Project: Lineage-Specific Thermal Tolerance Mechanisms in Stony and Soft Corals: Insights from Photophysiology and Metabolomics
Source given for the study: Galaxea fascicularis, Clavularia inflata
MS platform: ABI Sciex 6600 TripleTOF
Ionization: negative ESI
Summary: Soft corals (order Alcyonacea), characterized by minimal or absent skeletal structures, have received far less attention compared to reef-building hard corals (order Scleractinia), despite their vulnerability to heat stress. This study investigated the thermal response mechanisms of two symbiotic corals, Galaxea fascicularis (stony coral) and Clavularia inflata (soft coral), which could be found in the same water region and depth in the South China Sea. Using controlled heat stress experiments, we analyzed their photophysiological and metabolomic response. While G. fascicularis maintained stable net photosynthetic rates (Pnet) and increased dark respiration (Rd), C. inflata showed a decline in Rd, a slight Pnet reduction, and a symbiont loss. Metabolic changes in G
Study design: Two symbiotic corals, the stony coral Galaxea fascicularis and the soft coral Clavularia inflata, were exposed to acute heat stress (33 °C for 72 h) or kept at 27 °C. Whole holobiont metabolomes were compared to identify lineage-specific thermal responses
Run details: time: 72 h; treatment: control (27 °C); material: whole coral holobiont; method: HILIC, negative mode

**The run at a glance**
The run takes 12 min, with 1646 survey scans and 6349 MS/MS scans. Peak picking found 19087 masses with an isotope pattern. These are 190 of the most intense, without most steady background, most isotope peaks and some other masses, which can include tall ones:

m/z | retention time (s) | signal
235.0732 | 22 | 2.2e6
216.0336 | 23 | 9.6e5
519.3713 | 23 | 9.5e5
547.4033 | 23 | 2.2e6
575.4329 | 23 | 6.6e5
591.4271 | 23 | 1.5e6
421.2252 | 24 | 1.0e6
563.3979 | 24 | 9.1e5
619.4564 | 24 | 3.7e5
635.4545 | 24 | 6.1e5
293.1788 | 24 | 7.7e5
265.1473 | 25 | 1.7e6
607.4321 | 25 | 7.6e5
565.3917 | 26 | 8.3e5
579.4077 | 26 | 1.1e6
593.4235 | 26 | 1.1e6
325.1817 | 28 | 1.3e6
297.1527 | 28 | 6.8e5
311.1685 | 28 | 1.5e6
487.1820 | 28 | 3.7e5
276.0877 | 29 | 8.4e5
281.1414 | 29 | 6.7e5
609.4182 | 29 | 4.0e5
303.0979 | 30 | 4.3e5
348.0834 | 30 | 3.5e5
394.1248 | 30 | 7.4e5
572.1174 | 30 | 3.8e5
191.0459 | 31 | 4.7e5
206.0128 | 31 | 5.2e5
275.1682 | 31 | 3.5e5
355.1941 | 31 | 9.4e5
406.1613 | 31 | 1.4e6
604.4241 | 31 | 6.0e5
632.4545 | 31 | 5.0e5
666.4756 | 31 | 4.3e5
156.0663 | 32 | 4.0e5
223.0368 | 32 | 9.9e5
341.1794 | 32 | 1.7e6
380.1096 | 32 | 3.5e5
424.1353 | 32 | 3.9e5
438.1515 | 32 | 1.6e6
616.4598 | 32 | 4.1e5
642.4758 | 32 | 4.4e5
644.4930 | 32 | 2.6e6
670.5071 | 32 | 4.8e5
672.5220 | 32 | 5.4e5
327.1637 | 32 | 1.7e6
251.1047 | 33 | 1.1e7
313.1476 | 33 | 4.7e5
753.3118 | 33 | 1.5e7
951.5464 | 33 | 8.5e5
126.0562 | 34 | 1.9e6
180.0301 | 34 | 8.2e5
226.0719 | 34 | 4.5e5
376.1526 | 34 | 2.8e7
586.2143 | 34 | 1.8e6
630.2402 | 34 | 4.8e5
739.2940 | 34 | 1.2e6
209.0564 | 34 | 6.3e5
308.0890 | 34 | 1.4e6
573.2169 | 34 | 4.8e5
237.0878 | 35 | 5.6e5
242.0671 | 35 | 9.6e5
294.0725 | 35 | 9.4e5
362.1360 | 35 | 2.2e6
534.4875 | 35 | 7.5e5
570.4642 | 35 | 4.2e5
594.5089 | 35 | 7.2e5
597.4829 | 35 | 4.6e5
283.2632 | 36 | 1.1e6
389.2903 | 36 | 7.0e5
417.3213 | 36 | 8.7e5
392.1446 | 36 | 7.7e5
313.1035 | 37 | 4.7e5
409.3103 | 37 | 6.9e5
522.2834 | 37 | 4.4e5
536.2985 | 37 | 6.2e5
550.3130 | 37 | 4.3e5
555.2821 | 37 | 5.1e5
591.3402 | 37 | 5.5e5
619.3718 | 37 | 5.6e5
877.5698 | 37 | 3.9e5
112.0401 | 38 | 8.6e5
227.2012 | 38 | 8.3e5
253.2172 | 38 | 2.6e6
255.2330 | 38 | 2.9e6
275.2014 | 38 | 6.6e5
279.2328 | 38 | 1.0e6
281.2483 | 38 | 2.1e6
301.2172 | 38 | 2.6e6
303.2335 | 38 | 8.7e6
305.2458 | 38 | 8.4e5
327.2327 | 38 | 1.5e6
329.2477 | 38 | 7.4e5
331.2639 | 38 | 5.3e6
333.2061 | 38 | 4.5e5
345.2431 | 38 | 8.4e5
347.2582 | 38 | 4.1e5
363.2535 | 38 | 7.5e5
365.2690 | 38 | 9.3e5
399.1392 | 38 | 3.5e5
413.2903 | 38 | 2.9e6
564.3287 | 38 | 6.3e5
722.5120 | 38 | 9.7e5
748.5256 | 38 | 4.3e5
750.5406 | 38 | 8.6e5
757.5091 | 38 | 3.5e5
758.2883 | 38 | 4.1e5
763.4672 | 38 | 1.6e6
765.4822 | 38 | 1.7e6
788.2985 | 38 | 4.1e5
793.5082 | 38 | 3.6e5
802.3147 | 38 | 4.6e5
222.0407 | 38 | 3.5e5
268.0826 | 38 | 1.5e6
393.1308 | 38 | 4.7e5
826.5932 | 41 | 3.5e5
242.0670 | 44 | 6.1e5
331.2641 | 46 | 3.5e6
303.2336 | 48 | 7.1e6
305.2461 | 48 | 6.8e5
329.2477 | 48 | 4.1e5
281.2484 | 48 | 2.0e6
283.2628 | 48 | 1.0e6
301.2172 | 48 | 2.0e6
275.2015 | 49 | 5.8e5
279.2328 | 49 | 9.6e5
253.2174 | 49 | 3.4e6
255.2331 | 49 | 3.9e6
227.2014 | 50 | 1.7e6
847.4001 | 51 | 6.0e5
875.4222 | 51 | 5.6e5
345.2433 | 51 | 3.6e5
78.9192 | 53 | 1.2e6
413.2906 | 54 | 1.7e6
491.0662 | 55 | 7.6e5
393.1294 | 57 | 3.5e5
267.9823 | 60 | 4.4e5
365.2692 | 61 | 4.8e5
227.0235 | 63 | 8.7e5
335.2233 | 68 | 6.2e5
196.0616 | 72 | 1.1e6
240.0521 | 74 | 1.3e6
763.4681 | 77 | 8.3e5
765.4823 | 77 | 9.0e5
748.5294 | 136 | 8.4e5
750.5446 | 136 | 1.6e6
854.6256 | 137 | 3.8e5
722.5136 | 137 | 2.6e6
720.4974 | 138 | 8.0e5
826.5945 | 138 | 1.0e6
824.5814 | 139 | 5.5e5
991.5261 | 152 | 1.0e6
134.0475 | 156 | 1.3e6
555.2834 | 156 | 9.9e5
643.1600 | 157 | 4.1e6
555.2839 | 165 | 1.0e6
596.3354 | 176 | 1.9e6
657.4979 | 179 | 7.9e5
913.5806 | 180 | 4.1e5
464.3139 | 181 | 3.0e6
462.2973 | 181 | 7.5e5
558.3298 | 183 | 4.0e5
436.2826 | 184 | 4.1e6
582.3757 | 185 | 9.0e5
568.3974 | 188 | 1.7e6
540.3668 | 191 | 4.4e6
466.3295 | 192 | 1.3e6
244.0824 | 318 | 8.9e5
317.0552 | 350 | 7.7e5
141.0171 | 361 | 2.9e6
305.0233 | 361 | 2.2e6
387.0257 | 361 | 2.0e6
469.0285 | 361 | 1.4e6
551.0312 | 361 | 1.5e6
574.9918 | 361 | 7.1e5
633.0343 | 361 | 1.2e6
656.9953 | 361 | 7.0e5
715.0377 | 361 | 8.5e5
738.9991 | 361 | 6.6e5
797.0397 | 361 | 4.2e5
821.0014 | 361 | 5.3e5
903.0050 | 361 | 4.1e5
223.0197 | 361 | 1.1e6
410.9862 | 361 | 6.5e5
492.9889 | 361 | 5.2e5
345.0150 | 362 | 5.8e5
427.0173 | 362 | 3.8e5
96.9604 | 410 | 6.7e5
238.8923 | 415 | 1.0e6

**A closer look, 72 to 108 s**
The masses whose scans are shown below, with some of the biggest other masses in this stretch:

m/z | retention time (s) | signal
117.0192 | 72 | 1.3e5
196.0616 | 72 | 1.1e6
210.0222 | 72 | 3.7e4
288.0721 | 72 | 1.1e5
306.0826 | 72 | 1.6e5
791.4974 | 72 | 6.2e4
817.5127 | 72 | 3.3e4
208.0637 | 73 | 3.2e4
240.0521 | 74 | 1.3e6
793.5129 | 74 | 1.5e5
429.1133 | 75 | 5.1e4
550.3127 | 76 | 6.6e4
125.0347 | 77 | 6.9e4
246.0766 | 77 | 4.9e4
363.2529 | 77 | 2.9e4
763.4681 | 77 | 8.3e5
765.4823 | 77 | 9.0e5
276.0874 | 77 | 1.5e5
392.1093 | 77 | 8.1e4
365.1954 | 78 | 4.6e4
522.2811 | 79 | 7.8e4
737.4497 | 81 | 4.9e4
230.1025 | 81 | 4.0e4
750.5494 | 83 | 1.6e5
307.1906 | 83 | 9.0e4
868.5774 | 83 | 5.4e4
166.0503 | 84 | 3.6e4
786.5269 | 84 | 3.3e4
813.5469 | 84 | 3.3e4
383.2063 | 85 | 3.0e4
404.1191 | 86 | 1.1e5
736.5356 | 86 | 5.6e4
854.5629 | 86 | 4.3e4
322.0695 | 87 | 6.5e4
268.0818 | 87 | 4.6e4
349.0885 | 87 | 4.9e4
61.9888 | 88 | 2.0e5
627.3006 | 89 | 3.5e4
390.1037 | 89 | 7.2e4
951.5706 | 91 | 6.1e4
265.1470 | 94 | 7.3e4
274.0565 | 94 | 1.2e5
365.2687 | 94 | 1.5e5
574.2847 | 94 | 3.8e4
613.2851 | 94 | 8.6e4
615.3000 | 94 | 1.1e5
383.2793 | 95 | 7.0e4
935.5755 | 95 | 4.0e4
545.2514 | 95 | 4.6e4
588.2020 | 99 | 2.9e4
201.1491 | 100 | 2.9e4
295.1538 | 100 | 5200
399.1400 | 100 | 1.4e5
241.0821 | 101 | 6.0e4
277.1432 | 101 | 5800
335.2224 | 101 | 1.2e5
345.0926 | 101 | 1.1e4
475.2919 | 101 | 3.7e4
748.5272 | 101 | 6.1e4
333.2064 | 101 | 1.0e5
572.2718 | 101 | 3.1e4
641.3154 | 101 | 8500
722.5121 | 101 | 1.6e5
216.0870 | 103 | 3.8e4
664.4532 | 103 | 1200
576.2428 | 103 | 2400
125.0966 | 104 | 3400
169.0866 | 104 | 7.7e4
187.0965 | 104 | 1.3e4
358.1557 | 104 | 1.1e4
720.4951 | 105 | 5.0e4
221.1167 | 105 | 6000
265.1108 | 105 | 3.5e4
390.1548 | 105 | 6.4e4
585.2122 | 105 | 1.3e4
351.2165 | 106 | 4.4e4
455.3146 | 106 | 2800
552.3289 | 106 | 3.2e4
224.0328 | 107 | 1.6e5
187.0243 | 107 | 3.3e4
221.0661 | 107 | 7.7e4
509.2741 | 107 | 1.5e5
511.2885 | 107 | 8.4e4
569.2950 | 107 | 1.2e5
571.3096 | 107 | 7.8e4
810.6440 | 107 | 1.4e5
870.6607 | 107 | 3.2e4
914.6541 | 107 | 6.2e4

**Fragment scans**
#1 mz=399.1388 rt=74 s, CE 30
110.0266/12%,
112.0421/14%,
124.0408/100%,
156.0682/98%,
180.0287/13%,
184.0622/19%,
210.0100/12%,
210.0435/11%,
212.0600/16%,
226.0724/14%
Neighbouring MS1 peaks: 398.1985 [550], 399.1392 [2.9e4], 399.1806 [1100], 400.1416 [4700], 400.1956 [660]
Probably not a sample metabolite as such: magnesium adduct ion, MgC16H25NO9-. Confidence 0.58.

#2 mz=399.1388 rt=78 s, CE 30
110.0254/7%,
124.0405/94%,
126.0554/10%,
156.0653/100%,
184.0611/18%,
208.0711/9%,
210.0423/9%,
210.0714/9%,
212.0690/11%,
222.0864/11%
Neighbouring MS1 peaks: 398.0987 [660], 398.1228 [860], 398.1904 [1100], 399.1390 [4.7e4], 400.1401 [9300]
Probably not a sample metabolite as such: magnesium adduct ion, MgC16H25NO9-. Confidence 0.58.

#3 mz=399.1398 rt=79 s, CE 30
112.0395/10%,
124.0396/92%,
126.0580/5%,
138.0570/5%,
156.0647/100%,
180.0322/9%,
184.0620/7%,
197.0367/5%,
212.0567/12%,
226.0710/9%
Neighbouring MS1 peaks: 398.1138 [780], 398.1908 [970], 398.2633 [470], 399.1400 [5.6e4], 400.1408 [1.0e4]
Probably not a sample metabolite as such: magnesium adduct ion, MgC16H25NO9-. Confidence 0.58.

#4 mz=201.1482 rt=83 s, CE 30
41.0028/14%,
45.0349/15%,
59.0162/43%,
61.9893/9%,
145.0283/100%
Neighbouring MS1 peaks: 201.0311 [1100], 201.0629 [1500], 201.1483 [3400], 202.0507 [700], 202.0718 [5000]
Fragments with one fitting formula: 45.0349 C2H5O-, 41.0028 C2HO-. The spectrum may be mixed.

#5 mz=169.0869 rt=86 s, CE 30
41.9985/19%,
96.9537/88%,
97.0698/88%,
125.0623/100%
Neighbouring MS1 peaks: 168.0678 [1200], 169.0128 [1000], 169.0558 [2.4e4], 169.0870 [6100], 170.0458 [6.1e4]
Ion formula probably C9H13O3-. This scan alone may not settle the call. Some main peaks are unassigned, so the spectrum may be mixed. The spectrum may be mixed.

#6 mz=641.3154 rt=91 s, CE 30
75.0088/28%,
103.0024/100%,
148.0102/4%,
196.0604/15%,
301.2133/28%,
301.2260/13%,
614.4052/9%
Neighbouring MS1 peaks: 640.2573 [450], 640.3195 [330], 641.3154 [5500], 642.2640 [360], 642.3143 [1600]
Fragments with one fitting formula: 103.0024 C3H3O4-, 75.0088 C2H3O3-.

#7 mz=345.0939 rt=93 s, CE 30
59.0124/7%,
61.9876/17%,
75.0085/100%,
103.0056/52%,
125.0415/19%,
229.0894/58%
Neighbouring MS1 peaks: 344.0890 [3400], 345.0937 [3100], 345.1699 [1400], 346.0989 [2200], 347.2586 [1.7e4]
Fragments with one fitting formula: 75.0085 C2H3O3-, 59.0124 C2H3O2-.

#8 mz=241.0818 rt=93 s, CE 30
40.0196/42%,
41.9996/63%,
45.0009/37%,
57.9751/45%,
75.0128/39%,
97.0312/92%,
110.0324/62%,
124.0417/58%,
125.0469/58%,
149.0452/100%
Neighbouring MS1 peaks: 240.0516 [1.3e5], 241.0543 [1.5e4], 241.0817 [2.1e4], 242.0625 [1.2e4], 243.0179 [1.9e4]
The ion is C10H13N2O5-. This scan alone may not settle the call. Confidence 0.98.
Annotated peaks: 149.0452 C5H9O5- (loss of C5H4N2); 125.0469 C3H9O5- (loss of C7H4N2); 124.0417 C6H6NO2- (loss of C4H7NO3); 41.9996 CNO- (loss of C9H13NO4); 40.0196 C2H2N-

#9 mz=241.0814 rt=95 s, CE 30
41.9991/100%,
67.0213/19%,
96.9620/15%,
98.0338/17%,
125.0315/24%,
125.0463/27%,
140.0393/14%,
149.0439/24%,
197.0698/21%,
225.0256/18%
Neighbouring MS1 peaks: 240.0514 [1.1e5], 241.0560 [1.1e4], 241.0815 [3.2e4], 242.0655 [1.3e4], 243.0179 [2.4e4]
[M-H]- of C10H14N2O5; a weak lead is Thymidine, Cc1cn(C2CC(O)C(CO)O2)c(=O)[nH]c1=O or something close to it. This scan alone may not settle the call. Confidence 0.60.
Annotated peaks: 149.0439 C5H9O5- (loss of C5H4N2); 125.0463 C3H9O5- (loss of C7H4N2); 41.9991 CNO- (loss of C9H13NO4)
Structure candidates for C10H14N2O5 [M-H]-, most likely first: 46% Thymidine, Cc1cn(C2CC(O)C(CO)O2)c(=O)[nH]c1=O; 11% Cc1cn(CC2OCC(CO)O2)c(=O)[nH]c1=O; 9% Cc1cn(CC2COC(CO)O2)c(=O)[nH]c1=O; 4% Cc1cn(C2OCC(O)C2CO)c(=O)nc1O; 3% Cc1cn(C2OCC(CO)C2O)c(=O)[nH]c1=O; 27% other

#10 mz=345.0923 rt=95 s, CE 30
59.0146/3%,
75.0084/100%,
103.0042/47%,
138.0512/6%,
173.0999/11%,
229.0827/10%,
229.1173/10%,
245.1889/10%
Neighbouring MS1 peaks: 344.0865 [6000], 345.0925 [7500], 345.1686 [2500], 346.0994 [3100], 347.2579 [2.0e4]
Fragments with one fitting formula: 103.0042 C3H3O4-, 75.0084 C2H3O3-. Ranked ion formulas (unconfirmed): C14H21N2O4S2-, score 0.12.

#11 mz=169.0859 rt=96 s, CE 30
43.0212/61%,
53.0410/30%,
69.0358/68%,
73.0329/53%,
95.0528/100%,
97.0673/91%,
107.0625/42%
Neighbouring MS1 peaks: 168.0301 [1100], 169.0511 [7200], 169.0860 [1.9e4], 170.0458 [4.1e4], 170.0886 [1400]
Ion formula probably C9H13O3-. This scan alone may not settle the call. Some main peaks are unassigned, so the spectrum may be mixed.

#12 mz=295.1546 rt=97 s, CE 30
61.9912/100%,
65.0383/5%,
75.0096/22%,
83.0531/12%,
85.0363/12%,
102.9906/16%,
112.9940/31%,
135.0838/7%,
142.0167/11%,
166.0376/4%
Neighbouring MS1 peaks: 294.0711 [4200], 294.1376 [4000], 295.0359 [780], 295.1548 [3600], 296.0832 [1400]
Ion formula probably C16H23O5-. This ion alone may not settle the call. Some main peaks are unassigned, so the spectrum may be mixed.

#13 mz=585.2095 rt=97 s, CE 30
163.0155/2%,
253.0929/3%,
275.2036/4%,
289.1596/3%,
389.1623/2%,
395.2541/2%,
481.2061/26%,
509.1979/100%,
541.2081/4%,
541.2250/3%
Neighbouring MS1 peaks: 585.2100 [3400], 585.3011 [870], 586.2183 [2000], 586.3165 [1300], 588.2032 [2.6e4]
No confident match or formula.

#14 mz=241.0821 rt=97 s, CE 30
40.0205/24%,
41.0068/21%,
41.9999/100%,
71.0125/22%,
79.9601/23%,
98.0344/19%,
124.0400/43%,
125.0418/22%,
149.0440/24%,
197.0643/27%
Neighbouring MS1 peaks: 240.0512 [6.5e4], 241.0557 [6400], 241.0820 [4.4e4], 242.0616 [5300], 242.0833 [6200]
The ion is C10H13N2O5-. This scan alone may not settle the call. Confidence 0.96.
Annotated peaks: 149.0440 C5H9O5- (loss of C5H4N2); 124.0400 C6H6NO2- (loss of C4H7NO3); 71.0125 C3H3O2- (loss of C7H10N2O3); 41.9999 CNO- (loss of C9H13NO4); 40.0205 C2H2N-
Structure candidates for C10H14N2O5 [M-H]-, most likely first: 47% Thymidine, Cc1cn(C2CC(O)C(CO)O2)c(=O)[nH]c1=O; 53% other

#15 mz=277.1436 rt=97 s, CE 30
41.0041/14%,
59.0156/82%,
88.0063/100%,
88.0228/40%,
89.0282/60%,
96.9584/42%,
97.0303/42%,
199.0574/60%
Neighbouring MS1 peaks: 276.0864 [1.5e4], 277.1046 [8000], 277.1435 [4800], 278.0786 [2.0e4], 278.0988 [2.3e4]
Ion formula probably C16H21O4-. Some main peaks are unassigned, so the spectrum may be mixed. The spectrum may be mixed.

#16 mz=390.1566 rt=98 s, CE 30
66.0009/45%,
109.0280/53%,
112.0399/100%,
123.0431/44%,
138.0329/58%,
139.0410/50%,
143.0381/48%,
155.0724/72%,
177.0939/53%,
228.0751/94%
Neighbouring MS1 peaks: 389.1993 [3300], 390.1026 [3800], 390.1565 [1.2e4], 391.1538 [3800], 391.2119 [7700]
C20H24NO7-; most likely C20H25NO7 as [M-H]-. No structure assigned. This scan alone may not settle the call. Confidence 0.87.
Annotated peaks: 155.0724 C8H11O3-; 139.0410 C7H7O3-; 112.0399 C5H6NO2-; 109.0280 C6H5O2-

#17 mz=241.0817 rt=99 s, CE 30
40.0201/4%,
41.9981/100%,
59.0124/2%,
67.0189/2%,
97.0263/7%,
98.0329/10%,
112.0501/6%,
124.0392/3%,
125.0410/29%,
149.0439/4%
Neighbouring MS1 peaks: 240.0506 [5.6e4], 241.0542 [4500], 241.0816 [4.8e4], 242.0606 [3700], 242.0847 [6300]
The ion is C10H13N2O5-. This scan alone may not settle the call. Confidence 0.96.
Annotated peaks: 41.9981 CNO- (loss of C9H13NO4)
Structure candidates for C10H14N2O5 [M-H]-, most likely first: 47% Thymidine, Cc1cn(C2CC(O)C(CO)O2)c(=O)[nH]c1=O; 53% other

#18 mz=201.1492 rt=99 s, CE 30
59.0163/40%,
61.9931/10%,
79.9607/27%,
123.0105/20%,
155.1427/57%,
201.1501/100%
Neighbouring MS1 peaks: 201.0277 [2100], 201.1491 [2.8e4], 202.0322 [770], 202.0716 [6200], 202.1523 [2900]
The ion is C11H21O3-.

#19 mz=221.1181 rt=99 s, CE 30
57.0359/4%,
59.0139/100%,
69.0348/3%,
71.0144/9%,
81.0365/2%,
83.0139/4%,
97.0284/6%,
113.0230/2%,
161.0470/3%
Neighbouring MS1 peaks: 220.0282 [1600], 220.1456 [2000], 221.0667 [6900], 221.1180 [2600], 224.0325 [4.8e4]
The ion is C13H17O3-. Confidence 1.00.
Annotated peaks: 97.0284 C5H5O2- (loss of C8H12O); 71.0144 C3H3O2- (loss of C10H14O); 59.0139 C2H3O2- (loss of C11H14O)

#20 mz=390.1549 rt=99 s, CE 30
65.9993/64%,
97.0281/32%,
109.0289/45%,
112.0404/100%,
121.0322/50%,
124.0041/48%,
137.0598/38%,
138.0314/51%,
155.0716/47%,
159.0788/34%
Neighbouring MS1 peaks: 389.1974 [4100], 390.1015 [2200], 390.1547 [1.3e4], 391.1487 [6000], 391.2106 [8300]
Ion formula probably C20H24NO7-. Confidence 0.61.
Annotated peaks: 155.0716 C8H11O3-; 137.0598 C8H9O2-; 112.0404 C5H6NO2-; 109.0289 C6H5O2-; 97.0281 C5H5O2-; 65.9993 C3NO-

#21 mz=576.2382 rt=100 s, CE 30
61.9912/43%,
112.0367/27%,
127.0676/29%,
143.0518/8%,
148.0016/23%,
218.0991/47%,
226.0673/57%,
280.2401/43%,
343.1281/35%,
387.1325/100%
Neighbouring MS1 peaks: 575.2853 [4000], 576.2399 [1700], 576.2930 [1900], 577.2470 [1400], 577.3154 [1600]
Not annotated. The spectrum may be mixed.

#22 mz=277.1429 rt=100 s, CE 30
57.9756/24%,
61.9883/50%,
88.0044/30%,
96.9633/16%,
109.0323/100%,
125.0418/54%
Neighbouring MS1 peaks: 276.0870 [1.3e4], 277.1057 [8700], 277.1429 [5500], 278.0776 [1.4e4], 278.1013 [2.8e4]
Ion formula probably C16H21O4-. This scan alone may not settle the call. Some main peaks are unassigned, so the spectrum may be mixed. The spectrum may be mixed.

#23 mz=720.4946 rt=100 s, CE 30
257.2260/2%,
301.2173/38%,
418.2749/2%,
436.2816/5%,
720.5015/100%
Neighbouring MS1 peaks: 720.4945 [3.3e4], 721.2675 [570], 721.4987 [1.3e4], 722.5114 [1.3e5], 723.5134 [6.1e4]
A weak lead: PE O-36:6, C41H72NO7P, [M-H]-. Confidence 0.51.
Annotated peaks: 720.5015 C41H71NO7P- (precursor); 436.2816 C21H43NO6P-; 418.2749 C21H41NO5P-; 301.2173 C20H29O2-; 257.2260 C19H29-

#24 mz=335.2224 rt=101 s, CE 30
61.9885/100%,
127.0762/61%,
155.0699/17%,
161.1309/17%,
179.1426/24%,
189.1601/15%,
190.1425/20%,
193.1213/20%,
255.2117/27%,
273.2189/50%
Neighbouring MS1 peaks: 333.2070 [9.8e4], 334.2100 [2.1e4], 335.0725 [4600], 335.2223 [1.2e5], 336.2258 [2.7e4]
The ion is C20H31O4-. Some main peaks are unassigned, so the spectrum may be mixed.

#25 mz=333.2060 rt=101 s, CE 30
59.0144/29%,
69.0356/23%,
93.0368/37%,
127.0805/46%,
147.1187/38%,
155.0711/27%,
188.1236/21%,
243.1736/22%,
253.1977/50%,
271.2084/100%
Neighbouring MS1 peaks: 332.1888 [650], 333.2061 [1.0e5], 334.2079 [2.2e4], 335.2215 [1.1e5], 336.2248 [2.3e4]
C20H29O4-; most likely C20H30O4 as [M-H]-. No structure assigned. Confidence 0.84. Likely class: Fatty Acyls.
Annotated peaks: 271.2084 C19H27O- (loss of CH2O3); 253.1977 C19H25- (loss of CH4O4); 243.1736 C17H23O- (loss of C3H6O3); 155.0711 C8H11O3- (loss of C12H18O); 147.1187 C11H15- (loss of C9H14O4); 69.0356 C4H5O-; 59.0144 C2H3O2-

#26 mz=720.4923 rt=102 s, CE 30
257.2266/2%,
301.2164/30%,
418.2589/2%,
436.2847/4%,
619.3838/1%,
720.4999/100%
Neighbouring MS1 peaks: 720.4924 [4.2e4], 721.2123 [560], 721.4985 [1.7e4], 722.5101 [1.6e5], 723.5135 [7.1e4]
A weak lead: PE O-36:6, C41H72NO7P, [M-H]-. Confidence 0.51.
Annotated peaks: 720.4999 C41H71NO7P- (precursor); 436.2847 C21H43NO6P-; 301.2164 C20H29O2-; 257.2266 C19H29-

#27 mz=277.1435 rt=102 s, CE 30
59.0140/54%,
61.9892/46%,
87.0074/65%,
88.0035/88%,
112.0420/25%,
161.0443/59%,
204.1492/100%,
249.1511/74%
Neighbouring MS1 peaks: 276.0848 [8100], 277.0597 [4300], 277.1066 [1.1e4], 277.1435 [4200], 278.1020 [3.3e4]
Ion formula probably C16H21O4-. The spectrum may be mixed.

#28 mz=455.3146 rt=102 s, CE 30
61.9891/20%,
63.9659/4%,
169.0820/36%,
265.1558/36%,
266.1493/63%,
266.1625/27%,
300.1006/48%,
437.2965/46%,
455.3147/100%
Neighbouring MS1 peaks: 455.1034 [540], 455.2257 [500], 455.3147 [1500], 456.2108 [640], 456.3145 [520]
Ion formula probably C29H43O4-. This scan alone may not settle the call. Some main peaks are unassigned, so the spectrum may be mixed. The spectrum may be mixed.

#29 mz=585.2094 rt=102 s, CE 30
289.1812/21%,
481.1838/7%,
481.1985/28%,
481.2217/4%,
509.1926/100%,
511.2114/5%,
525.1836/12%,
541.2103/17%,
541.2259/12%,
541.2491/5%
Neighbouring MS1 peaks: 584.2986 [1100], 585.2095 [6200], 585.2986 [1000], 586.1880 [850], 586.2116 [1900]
Ranked ion formulas (unconfirmed): C22H37N2O16-, score 0.16.

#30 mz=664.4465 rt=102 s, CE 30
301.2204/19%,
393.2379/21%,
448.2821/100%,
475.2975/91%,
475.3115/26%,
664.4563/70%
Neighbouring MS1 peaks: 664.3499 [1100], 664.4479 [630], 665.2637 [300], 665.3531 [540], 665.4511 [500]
Ranked ion formulas (unconfirmed): C34H68NO7P2-, score 0.62. Under C34H68NO7P2-: peaks explained: 475.3115 C25H49O4P2-, 475.2975 C21H49O7P2-. The spectrum may be mixed.

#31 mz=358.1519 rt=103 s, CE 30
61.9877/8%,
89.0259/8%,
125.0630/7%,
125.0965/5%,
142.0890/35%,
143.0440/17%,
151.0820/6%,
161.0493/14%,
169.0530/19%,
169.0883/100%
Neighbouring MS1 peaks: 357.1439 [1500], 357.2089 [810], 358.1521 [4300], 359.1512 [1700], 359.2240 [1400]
Likely metal adduct ion. Confidence 0.57.

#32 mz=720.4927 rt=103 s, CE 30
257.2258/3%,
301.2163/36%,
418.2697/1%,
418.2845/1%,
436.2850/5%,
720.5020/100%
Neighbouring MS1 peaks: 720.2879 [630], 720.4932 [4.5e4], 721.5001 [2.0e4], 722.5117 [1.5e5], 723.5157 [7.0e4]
A weak lead: PE O-36:6, C41H72NO7P, [M-H]-. Confidence 0.51.
Annotated peaks: 720.5020 C41H71NO7P- (precursor); 436.2850 C21H43NO6P-; 301.2163 C20H29O2-; 257.2258 C19H29-

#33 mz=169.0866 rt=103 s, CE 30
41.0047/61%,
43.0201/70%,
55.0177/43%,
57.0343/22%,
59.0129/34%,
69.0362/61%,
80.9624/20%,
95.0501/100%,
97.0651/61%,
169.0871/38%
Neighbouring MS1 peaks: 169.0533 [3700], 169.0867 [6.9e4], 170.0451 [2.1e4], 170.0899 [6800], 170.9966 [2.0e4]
The ion is C9H13O3-. Confidence 1.00.
Annotated peaks: 169.0871 C9H13O3- (precursor); 97.0651 C6H9O- (loss of C3H4O2); 95.0501 C6H7O- (loss of C3H6O2); 59.0129 C2H3O2- (loss of C7H10O); 57.0343 C3H5O- (loss of C6H8O2); 55.0177 C3H3O- (loss of C6H10O2); 43.0201 C2H3O- (loss of C7H10O2); 41.0047 C2HO- (loss of C7H12O2)

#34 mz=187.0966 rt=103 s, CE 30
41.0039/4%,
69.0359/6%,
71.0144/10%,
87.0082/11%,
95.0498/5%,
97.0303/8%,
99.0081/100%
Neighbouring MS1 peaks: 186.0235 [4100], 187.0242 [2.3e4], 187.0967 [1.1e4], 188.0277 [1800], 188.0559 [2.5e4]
The ion is C9H15O4-. Confidence 1.00.
Annotated peaks: 99.0081 C4H3O3- (loss of C5H12O); 97.0303 C5H5O2- (loss of C4H10O2); 95.0498 C6H7O- (loss of C3H8O3); 87.0082 C3H3O3- (loss of C6H12O); 71.0144 C3H3O2- (loss of C6H12O2); 69.0359 C4H5O- (loss of C5H10O3); 41.0039 C2HO- (loss of C7H14O3)

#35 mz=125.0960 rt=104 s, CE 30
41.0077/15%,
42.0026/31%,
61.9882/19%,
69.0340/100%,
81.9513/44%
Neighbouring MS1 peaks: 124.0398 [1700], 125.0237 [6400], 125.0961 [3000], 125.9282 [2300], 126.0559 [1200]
The ion is C8H13O-. This scan alone may not settle the call. Some main peaks are unassigned, so the spectrum may be mixed. The spectrum may be mixed.

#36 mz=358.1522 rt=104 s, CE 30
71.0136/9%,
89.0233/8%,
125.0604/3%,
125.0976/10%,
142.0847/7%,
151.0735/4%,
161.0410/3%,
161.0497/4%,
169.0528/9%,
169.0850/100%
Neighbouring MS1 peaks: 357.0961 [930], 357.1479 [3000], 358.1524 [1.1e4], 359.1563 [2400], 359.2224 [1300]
Likely metal adduct ion. Confidence 0.57.

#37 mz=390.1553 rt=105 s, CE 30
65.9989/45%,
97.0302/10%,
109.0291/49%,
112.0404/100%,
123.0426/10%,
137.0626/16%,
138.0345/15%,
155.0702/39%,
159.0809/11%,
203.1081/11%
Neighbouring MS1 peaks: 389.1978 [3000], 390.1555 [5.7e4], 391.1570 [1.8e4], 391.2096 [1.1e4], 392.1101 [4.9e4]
C20H24NO7-; most likely C20H25NO7 as [M-H]-. No structure assigned. Confidence 0.91.
Annotated peaks: 203.1081 C13H15O2- (loss of C7H9NO5); 159.0809 C11H11O-; 155.0702 C8H11O3-; 112.0404 C5H6NO2-; 109.0291 C6H5O2-; 97.0302 C5H5O2-; 65.9989 C3NO-

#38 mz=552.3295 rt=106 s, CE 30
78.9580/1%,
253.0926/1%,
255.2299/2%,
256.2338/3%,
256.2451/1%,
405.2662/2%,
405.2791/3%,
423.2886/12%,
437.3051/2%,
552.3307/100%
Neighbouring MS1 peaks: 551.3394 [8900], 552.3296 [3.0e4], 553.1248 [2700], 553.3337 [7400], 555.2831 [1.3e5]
Likely the lipid PS O-20:0 (C26H52NO9P, [M-H]-). Confidence 0.76.
Annotated peaks: 552.3307 C26H51NO9P- (precursor); 437.3051 C22H46O6P- (loss of C4H5NO3); 423.2886 C21H44O6P- (loss of C5H7NO3); 405.2791 C21H42O5P- (loss of C5H9NO4); 405.2662 C24H37O5-; 255.2299 C16H31O2-; 78.9580 O3P-

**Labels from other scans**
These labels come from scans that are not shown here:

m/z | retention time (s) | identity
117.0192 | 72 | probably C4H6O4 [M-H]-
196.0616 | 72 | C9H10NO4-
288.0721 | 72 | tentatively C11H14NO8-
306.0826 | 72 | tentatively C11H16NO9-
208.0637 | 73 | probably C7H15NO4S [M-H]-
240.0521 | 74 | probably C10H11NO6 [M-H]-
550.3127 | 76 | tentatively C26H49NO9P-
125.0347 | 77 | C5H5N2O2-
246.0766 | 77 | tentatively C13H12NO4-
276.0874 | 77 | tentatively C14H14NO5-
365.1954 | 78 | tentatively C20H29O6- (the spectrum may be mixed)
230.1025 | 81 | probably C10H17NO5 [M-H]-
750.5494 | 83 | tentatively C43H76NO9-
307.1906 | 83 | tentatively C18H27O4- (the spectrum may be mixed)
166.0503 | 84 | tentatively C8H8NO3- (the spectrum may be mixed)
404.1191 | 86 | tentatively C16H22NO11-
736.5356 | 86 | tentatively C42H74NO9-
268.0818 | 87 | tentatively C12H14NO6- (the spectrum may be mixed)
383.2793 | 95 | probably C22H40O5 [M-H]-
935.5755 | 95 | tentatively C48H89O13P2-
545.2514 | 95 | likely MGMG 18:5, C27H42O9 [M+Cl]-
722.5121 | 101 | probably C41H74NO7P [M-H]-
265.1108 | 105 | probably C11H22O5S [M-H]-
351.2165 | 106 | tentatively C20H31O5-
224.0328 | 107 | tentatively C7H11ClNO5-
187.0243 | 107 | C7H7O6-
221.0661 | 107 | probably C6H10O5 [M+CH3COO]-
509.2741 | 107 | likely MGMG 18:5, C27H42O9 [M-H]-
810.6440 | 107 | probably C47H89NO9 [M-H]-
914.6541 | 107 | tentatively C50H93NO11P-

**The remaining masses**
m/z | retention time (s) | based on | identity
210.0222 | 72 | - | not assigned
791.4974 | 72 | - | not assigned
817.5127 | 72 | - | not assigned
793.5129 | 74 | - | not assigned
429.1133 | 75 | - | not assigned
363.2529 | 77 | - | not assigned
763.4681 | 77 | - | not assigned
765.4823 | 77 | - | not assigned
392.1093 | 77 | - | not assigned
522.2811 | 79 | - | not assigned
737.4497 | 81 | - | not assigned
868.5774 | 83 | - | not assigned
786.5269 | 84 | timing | probably [M+Cl]- of the molecule that gives 750.5494 (tentatively C43H77NO9)
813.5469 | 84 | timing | probably [M+NO3]- of the molecule that gives 750.5494 (tentatively C43H77NO9)
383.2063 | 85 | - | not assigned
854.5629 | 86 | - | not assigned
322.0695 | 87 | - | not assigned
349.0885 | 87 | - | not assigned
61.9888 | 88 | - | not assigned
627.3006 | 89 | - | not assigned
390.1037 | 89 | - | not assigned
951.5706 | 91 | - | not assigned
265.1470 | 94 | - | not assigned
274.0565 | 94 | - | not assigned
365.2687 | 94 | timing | probably [M-H-H2O]- of the molecule that gives 383.2793 (C22H40O5)
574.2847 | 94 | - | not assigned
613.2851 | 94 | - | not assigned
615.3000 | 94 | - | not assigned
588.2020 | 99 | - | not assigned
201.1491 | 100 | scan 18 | probably C11H21O3-
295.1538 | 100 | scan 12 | tentatively C16H23O5- (the spectrum may be mixed)
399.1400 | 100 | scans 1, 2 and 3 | probably a magnesium adduct ion
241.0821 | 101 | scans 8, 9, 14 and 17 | tentatively Thymidine or an isomer, C10H14N2O5 [M-H]-
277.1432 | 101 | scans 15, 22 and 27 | tentatively C16H21O4- (the spectrum may be mixed)
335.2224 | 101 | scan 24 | probably C20H31O4- (the spectrum may be mixed)
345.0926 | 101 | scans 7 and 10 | not assigned
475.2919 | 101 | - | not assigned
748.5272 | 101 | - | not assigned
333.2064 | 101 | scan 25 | probably C20H30O4 [M-H]-
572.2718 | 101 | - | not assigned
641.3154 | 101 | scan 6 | not assigned
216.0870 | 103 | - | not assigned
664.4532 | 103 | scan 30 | not assigned
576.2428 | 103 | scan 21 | not assigned
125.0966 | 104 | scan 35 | probably C8H13O- (the spectrum may be mixed)
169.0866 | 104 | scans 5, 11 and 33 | tentatively C9H13O3- (the spectrum may be mixed)
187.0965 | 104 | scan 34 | C9H15O4-
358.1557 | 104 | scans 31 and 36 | probably a metal adduct ion
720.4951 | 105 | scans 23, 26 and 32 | tentatively PE O-36:6, C41H72NO7P [M-H]-
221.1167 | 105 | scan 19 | C13H17O3-
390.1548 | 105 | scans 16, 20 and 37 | probably C20H25NO7 [M-H]-
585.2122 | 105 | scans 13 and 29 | not assigned
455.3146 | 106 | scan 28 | tentatively C29H43O4- (the spectrum may be mixed)
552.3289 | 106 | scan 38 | likely PS O-20:0, C26H52NO9P [M-H]-
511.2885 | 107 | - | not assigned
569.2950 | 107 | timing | probably [M+CH3COO]- of the molecule that gives 509.2741 (likely MGMG 18:5)
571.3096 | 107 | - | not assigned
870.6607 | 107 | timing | probably [M+CH3COO]- of the molecule that gives 810.6440 (C47H89NO9)

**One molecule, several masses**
- At 83 s, 3 masses probably come from one molecule, C43H77NO9: 750.5494 [M-H]-, 786.5269 [M+Cl]- and 813.5469 [M+NO3]-.
- At 95 s, 2 masses probably come from one molecule, C22H40O5: 383.2793 [M-H]- and 365.2687 [M-H-H2O]-.
- At 107 s, 2 masses probably come from one molecule, likely MGMG 18:5 (C27H42O9): 509.2741 [M-H]- and 569.2950 [M+CH3COO]-.
- At 107 s, 2 masses probably come from one molecule, C47H89NO9: 810.6440 [M-H]- and 870.6607 [M+CH3COO]-.